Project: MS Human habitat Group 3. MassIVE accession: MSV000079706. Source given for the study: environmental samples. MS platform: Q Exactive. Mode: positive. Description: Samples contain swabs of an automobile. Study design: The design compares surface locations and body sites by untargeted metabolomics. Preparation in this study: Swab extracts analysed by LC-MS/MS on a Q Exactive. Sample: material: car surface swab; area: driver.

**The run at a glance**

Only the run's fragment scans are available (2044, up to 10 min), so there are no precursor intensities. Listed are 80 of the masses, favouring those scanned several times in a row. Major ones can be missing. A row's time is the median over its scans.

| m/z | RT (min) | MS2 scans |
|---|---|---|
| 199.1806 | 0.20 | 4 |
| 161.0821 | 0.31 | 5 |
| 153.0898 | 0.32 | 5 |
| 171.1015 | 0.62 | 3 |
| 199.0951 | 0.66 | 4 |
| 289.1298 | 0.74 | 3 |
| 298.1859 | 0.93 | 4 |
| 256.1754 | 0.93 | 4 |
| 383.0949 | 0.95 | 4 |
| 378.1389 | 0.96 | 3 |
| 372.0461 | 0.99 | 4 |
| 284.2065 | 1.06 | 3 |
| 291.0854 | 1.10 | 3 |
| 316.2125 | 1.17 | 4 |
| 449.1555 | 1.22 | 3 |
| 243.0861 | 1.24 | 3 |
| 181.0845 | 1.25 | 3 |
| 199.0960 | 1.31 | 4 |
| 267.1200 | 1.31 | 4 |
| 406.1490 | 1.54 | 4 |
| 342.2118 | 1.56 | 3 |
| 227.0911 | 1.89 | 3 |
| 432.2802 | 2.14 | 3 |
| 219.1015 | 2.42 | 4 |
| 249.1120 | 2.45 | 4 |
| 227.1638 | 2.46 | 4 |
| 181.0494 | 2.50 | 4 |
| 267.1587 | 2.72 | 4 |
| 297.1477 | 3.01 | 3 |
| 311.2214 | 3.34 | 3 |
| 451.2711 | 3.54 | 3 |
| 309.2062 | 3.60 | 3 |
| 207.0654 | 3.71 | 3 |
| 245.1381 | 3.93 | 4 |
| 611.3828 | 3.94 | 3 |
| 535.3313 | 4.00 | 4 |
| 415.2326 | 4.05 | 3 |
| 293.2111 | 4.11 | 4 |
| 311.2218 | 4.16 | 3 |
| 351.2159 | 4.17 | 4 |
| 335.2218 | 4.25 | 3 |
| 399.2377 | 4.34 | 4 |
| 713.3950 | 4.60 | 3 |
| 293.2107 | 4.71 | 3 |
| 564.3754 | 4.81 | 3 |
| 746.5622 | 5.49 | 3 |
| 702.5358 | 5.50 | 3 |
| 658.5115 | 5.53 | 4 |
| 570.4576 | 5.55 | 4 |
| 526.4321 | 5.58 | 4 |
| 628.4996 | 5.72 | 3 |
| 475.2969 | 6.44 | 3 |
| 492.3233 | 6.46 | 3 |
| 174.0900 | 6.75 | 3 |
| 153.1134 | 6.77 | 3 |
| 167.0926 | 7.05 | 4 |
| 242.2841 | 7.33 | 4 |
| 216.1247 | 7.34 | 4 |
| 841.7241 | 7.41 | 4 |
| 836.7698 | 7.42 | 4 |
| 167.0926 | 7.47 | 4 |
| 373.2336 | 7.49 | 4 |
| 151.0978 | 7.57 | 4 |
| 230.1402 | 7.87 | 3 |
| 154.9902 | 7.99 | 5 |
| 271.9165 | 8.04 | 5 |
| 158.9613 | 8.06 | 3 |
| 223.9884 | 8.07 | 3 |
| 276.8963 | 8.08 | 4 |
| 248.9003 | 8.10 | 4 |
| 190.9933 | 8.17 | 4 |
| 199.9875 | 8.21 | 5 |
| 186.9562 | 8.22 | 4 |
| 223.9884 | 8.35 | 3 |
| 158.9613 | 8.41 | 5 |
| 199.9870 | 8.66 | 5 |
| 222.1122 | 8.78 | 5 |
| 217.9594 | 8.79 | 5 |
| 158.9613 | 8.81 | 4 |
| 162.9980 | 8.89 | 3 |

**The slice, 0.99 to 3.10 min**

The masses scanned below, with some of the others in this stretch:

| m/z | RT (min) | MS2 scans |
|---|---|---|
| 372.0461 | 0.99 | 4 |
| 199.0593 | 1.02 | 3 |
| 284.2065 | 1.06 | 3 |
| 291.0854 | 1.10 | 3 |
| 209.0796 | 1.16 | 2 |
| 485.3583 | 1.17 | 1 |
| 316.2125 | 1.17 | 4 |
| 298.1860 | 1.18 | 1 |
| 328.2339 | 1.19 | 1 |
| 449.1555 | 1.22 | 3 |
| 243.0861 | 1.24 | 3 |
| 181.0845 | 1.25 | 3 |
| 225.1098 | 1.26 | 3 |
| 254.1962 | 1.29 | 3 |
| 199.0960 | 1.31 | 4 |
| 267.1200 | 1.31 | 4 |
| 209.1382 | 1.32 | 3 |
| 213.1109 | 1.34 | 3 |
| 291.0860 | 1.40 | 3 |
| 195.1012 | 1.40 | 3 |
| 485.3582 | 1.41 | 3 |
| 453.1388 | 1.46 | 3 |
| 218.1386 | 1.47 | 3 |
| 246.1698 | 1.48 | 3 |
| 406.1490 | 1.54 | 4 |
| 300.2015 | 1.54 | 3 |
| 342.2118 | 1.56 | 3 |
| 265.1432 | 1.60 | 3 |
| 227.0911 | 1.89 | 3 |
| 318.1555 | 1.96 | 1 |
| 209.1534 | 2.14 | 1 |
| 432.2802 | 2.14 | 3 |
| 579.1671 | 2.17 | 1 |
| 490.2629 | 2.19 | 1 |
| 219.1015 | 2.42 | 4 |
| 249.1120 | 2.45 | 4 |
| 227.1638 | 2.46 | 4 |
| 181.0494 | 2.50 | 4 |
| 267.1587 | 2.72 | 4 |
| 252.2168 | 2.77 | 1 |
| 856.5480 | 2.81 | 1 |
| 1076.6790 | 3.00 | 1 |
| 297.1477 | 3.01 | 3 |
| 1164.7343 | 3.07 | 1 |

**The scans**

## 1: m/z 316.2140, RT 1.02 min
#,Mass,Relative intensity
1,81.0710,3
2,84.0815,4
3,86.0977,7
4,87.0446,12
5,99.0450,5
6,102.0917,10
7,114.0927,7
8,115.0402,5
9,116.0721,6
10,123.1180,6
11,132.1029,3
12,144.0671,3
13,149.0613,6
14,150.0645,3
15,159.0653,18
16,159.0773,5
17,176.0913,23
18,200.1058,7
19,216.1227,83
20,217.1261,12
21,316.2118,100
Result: Tentatively COC(=O)CCC(=O)OCCN1C(C)(C)CC(O)CC1(C)C (C16H29NO5, [M+H]+).
Fragment ions: 84.0815 C5H10N+ | 87.0446 C4H7O2+ | 99.0450 C5H7O2+ | 102.0917 C5H12NO+ | 159.0653 C7H11O4+ | 176.0913 C7H14NO4+ | 216.1227 C10H18NO4+ | 316.2118 precursor
Candidates for C16H29NO5 [M+H]+, with the chance of each: COC(=O)CCC(=O)OCCN1C(C)(C)CC(O)CC1(C)C: 0.62 | C=C(CC(=O)OC)OOCCN1C(C)(C)CC(O)CC1(C)C: 0.06 | COC(=O)CCC(=O)OCCN1C(C)(C)CCC(O)C1(C)C: 0.03 | not listed: 0.29

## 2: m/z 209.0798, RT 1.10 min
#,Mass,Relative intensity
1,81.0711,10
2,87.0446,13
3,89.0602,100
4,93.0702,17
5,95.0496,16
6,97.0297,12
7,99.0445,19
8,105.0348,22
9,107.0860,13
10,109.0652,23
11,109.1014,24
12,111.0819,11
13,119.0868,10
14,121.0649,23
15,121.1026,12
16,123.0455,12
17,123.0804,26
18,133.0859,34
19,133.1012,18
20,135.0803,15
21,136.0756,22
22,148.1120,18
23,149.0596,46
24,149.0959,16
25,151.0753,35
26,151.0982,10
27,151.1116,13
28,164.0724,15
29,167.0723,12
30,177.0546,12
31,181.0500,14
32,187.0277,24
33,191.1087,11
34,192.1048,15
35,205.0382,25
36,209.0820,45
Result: Best ion formula, uncertain: C11H13O4+. This scan alone may not settle the call.
Fragment ions: 87.0446 C4H7O2+ | 89.0602 C4H9O2+ | 93.0702 C7H9+ | 95.0496 C6H7O+ | 99.0445 C5H7O2+ | 107.0860 C8H11+ | 109.0652 C7H9O+ | 109.1014 C8H13+ loss of C3O4 | 121.0649 C8H9O+ loss of C3H4O3 | 123.0804 C8H11O+ loss of C3H2O3 | 135.0803 C9H11O+ loss of C2H2O3 | 149.0596 C9H9O2+ loss of C2H4O2 | 151.0753 C9H11O2+ loss of C2H2O2 | 177.0546 C10H9O3+ loss of CH4O | 181.0500 C9H9O4+ loss of C2H4 | 209.0820 precursor

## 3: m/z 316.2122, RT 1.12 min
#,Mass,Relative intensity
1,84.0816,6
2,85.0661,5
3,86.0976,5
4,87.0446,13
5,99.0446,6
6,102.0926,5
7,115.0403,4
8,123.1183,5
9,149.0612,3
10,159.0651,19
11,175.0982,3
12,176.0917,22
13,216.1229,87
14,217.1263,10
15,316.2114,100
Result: Tentatively COC(=O)CCC(=O)OCCN1C(C)(C)CC(O)CC1(C)C (C16H29NO5, [M+H]+).
Fragment ions: 84.0816 C5H10N+ | 87.0446 C4H7O2+ | 99.0446 C5H7O2+ | 159.0651 C7H11O4+ | 176.0917 C7H14NO4+ | 216.1229 C10H18NO4+ | 316.2114 precursor
Candidates for C16H29NO5 [M+H]+, with the chance of each: COC(=O)CCC(=O)OCCN1C(C)(C)CC(O)CC1(C)C: 0.63 | C=C(CC(=O)OC)OOCCN1C(C)(C)CC(O)CC1(C)C: 0.06 | COC(=O)CCC(=O)OCCN1C(C)(C)CCC(O)C1(C)C: 0.03 | not listed: 0.28

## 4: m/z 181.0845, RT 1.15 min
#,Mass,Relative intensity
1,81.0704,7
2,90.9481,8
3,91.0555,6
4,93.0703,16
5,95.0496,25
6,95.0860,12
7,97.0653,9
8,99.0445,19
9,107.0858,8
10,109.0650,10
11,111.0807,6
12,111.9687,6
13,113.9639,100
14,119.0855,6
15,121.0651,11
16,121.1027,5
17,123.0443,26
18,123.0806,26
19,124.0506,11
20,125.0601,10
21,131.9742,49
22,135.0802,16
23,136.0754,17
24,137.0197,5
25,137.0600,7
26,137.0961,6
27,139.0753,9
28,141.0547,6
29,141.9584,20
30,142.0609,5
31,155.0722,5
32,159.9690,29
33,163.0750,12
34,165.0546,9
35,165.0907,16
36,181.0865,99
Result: Precursor loses H2O to 163.0750, CH2O2 to 135.0802. Fragments with one fitting formula: 142.0609 C5H8N3O2+, 125.0601 C7H9O2+, 123.0806 C8H11O+, 123.0443 C7H7O2+, 121.0651 C8H9O+, 119.0855 C9H11+, 111.0807 C7H11O+, 109.0650 C7H9O+, 107.0858 C8H11+, 99.0445 C5H7O2+, 97.0653 C6H9O+, 95.0860 C7H11+, 95.0496 C6H7O+, 93.0703 C7H9+, 81.0704 C6H9+.

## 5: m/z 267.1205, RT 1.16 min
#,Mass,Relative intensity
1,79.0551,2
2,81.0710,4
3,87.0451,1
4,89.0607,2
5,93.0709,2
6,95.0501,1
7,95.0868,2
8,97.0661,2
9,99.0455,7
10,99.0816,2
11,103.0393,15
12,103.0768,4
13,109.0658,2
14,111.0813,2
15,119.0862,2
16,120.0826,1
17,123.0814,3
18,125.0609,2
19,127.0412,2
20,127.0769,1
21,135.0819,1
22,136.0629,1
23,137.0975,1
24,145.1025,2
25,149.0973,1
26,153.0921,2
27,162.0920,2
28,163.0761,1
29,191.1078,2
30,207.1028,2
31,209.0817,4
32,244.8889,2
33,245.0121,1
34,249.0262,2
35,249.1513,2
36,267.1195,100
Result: Best ion formula, uncertain: C12H20NaO5+. The call may need more than this one scan.

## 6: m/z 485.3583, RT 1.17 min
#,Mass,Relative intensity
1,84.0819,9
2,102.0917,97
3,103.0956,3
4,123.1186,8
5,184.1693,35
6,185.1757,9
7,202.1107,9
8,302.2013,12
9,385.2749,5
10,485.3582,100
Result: Tentatively CC1(C)CC(OC(=O)CCC(=O)OC2CC(C)(C)N(CCO)C(C)(C)C2)CC(C)(C)N1CCO (C26H48N2O6, [M+H]+). This scan alone may not settle the call.
Fragment ions: 102.0917 C5H12NO+ | 184.1693 C11H22NO+ | 385.2749 C25H37O3+ | 485.3582 precursor
Candidates for C26H48N2O6 [M+H]+, with the chance of each: CC1(C)CC(OC(=O)CCC(=O)OC2CC(C)(C)N(CCO)C(C)(C)C2)CC(C)(C)N1CCO: 0.66 | CCON1C(C)(C)CC(OC(=O)CCC(=O)OC2CC(C)(C)N(OCC)C(C)(C)C2)CC1(C)C: 0.04 | not listed: 0.30

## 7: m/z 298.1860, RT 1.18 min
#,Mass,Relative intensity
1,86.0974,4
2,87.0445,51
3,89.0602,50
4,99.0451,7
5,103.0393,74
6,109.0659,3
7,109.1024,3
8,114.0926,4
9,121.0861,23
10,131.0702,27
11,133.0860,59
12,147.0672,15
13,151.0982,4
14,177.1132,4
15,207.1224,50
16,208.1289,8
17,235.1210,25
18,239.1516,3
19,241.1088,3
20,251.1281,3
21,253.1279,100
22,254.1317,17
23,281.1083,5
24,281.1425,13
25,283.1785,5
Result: Best ion formula, uncertain: C12H28NO7+.
Fragment ions: 87.0445 C4H7O2+ | 89.0602 C4H9O2+ | 99.0451 C5H7O2+ | 103.0393 C4H7O3+ | 121.0861 C5H13O3+ | 131.0702 C6H11O3+ | 207.1224 C9H19O5+ loss of C3H9NO2 | 253.1279 C10H21O7+ loss of C2H7N

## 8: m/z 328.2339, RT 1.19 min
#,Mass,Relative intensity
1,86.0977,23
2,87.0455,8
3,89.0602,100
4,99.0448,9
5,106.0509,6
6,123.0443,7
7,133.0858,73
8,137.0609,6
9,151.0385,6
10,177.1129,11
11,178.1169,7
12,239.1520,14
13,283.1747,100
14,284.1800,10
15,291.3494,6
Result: Tentatively CCOCCOCCOCCOCCOCCOCCO (C14H30O7, [M+NH4]+).
Fragment ions: 89.0602 C4H9O2+ | 99.0448 C5H7O2+ | 123.0443 C7H7O2+ | 177.1129 C8H17O4+ | 283.1747 C12H27O7+ loss of C2H7N
Candidates for C14H30O7 [M+NH4]+, with the chance of each: CCOCCOCCOCCOCCOCCOCCO: 0.61 | not listed: 0.39

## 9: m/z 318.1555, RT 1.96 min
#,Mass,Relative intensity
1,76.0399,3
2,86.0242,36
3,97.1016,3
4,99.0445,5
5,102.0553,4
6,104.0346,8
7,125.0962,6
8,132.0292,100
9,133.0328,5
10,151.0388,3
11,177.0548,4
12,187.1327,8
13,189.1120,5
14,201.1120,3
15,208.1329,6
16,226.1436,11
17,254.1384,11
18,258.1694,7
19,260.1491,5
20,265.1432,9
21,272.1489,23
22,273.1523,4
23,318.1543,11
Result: Best ion formula, uncertain: C14H24NO7+. The call may need more than this one scan.
Fragment ions: 86.0242 C3H4NO2+ | 99.0445 C5H7O2+ | 102.0553 C4H8NO2+ | 104.0346 C3H6NO3+ | 125.0962 C8H13O+ | 132.0292 C4H6NO4+ | 187.1327 C10H19O3+ | 189.1120 C9H17O4+ | 208.1329 C12H18NO2+ | 226.1436 C12H20NO3+ loss of C2H4O4 | 254.1384 C13H20NO4+ loss of CH2O2 + H2O | 260.1491 C12H22NO5+ loss of C2H2O2 | 272.1489 C13H22NO5+ loss of CH2O2 | 318.1543 precursor

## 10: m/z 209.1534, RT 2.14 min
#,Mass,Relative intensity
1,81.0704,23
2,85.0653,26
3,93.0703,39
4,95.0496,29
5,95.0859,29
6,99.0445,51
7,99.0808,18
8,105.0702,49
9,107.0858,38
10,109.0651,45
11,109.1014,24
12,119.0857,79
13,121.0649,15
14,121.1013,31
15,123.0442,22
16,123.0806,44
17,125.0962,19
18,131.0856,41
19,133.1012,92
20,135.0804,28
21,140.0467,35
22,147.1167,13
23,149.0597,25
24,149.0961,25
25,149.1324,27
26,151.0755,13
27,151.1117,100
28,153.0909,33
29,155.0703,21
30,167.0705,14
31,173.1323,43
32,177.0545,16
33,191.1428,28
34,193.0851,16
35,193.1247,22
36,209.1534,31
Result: Precursor loses H2O to 191.1428, 2 H2O to 173.1323, C4H8 to 153.0909, C2H4O2 to 149.1324. Fragments with one fitting formula: 149.1324 C11H17+, 147.1167 C11H15+, 123.0806 C8H11O+, 121.1013 C9H13+, 121.0649 C8H9O+, 119.0857 C9H11+, 109.1014 C8H13+, 109.0651 C7H9O+, 107.0858 C8H11+, 105.0702 C8H9+, 99.0808 C6H11O+, 99.0445 C5H7O2+, 95.0859 C7H11+, 95.0496 C6H7O+, 93.0703 C7H9+, 85.0653 C5H9O+, 81.0704 C6H9+.

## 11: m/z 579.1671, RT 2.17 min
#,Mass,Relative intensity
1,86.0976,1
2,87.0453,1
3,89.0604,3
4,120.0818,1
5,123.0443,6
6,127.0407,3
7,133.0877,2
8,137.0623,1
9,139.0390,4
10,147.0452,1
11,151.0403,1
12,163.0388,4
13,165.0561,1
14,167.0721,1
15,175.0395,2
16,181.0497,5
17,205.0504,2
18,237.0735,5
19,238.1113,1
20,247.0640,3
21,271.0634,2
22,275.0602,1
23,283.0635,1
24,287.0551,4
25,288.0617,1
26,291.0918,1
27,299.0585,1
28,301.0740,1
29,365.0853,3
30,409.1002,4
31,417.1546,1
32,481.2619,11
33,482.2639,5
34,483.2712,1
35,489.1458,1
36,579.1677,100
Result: Best ion formula, uncertain: C25H32NaO14+.
Fragment ions: 89.0604 C4H9O2+ | 123.0443 C7H7O2+ | 139.0390 C7H7O3+ | 163.0388 C9H7O3+ | 175.0395 C10H7O3+ | 181.0497 C9H9O4+ | 205.0504 C11H9O4+ | 237.0735 C10H14NaO5+ | 275.0602 C7H15O11+ | 283.0635 C7H16NaO10+ | 287.0551 C15H11O6+ | 291.0918 C8H19O11+ | 299.0585 C7H16NaO11+ | 409.1002 C15H21O13+ | 579.1677 precursor
Candidates for C25H32O14 [M+Na]+, with the chance of each: COc1cc(C(O)C(O)CO)ccc1OC1OC(COC(=O)c2cc(OC)c(O)c(OC)c2)C(O)C(O)C1O (in silico): 0.12 | not listed: 0.88

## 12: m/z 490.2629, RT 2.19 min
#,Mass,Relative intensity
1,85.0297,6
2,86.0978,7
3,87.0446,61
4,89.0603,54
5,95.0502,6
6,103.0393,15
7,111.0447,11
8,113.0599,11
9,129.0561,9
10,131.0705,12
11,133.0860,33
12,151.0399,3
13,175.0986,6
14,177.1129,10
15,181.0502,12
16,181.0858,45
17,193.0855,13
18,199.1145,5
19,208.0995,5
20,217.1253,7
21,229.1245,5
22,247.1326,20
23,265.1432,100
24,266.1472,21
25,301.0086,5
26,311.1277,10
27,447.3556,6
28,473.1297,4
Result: Ion C23H40NO10+, likely [M+NH4]+ of C23H36O10; structure open.
Fragment ions: 87.0446 C4H7O2+ | 89.0603 C4H9O2+ | 103.0393 C4H7O3+ | 111.0447 C6H7O2+ | 113.0599 C6H9O2+ | 131.0705 C6H11O3+ | 177.1129 C8H17O4+ | 181.0502 C9H9O4+ | 181.0858 C10H13O3+ | 193.0855 C11H13O3+ | 247.1326 C15H19O3+ | 265.1432 C15H21O4+

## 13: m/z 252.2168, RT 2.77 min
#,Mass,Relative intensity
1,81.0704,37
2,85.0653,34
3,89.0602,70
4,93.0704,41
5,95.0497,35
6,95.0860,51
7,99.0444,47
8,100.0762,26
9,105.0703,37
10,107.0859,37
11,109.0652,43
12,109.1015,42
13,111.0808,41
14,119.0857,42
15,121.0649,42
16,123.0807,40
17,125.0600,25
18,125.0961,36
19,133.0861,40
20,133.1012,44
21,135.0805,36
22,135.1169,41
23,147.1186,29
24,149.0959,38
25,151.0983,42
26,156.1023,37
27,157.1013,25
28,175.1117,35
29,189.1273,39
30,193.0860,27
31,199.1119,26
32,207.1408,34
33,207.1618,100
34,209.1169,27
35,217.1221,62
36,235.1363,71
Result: No confident match or formula.

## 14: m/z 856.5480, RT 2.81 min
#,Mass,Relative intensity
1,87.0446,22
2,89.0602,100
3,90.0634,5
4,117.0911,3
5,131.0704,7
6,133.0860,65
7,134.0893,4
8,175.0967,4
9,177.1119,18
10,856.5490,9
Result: Best ion formula, uncertain: C38H82NO19+.
Fragment ions: 87.0446 C4H7O2+ | 89.0602 C4H9O2+ | 131.0704 C6H11O3+ | 175.0967 C8H15O4+ | 177.1119 C8H17O4+ | 856.5490 precursor
Candidates for C38H78O19 [M+NH4]+, with the chance of each: CCC(CO)(COCCOCCOCCOCCOCCOCCOCCOCCO)COCCOCCOCCOCCOCCOCCOCCOCCO (in silico): 0.08 | OCCOCCOCCOCCOCCOCCOCCOCCOCCCCOCCOCCOCCOCCOCCOCCOCCOCCOCCO: 0.04 | not listed: 0.88

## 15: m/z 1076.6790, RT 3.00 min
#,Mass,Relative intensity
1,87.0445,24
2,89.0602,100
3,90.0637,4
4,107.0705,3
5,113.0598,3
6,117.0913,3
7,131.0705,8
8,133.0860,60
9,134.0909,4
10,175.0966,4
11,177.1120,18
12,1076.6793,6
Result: Best ion formula, uncertain: C48H102NO24+. Likely class: Organooxygen compounds.
Fragment ions: 87.0445 C4H7O2+ | 89.0602 C4H9O2+ | 131.0705 C6H11O3+ | 177.1120 C8H17O4+ | 1076.6793 precursor
Candidates for C48H98O24 [M+NH4]+, with the chance of each: OCCOCCOCCOCCOCCOCCOCCOCCOCCOCCOCCOCCCCOCCOCCOCCOCCOCCOCCOCCOCCOCCOCCOCCO: 0.15 | CCC(COCCOCCOCCOCCOCCOCCOCCO)(COCCOCCOCCOCCOCCOCCOCCO)COCCOCCOCCOCCOCCOCCOCCO (in silico): 0.06 | not listed: 0.79

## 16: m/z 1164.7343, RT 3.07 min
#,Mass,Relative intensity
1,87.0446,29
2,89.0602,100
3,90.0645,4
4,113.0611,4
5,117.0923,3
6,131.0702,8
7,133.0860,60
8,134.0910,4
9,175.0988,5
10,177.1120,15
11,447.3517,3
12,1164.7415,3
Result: Fragments with one fitting formula: 89.0602 C4H9O2+, 87.0446 C4H7O2+. Possible markers: 89.0602 (polyethylene glycol unit).

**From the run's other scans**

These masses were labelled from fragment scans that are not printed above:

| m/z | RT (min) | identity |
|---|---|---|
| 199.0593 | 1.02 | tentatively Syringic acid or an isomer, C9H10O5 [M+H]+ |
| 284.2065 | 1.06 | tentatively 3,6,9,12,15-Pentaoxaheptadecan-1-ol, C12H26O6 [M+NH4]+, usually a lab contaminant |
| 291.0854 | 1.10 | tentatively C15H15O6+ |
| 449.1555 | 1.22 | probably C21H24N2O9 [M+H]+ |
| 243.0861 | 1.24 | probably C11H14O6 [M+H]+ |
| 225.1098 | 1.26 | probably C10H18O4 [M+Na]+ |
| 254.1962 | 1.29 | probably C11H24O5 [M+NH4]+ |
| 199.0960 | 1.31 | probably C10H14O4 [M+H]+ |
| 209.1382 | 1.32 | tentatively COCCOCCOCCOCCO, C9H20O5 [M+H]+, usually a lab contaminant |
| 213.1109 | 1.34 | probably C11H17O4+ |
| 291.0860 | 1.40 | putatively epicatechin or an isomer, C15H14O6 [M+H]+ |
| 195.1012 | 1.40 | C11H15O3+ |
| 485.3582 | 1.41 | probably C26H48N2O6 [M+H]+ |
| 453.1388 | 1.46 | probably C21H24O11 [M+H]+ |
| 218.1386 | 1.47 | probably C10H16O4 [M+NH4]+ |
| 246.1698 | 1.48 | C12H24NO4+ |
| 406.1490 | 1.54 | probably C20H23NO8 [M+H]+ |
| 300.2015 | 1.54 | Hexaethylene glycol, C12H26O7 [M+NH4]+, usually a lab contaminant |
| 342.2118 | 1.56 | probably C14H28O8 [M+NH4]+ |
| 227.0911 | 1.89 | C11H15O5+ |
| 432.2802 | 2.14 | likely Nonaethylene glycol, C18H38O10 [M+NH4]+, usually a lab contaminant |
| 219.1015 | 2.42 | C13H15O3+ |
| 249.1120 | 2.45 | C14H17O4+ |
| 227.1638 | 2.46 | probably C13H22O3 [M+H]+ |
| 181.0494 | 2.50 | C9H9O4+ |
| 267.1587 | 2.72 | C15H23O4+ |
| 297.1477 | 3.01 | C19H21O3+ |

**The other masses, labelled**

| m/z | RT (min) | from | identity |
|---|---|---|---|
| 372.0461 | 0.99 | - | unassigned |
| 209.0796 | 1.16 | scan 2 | tentatively C11H13O4+ |
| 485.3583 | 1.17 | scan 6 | tentatively CC1(C)CC(OC(=O)CCC(=O)OC2CC(C)(C)N(CCO)C(C)(C)C2)CC(C)(C)N1CCO, C26H48N2O6 [M+H]+, usually a lab contaminant |
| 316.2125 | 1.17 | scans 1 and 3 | tentatively COC(=O)CCC(=O)OCCN1C(C)(C)CC(O)CC1(C)C, C16H29NO5 [M+H]+, usually a lab contaminant |
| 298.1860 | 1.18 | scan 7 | tentatively C12H28NO7+ |
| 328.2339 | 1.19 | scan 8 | tentatively CCOCCOCCOCCOCCOCCOCCO, C14H30O7 [M+NH4]+, usually a lab contaminant |
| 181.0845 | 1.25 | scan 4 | unassigned |
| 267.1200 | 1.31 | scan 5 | tentatively C12H20NaO5+ |
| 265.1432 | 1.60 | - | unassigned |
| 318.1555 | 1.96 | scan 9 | tentatively C14H24NO7+ |
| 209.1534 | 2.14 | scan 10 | unassigned |
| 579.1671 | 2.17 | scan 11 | tentatively C25H32NaO14+ |
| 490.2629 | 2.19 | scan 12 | probably C23H36O10 [M+NH4]+ |
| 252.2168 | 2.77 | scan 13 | unassigned |
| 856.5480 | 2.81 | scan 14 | tentatively C38H82NO19+, in a PEG-type series, so probably a contaminant |
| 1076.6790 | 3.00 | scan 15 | tentatively C48H102NO24+ |
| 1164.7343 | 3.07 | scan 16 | unassigned |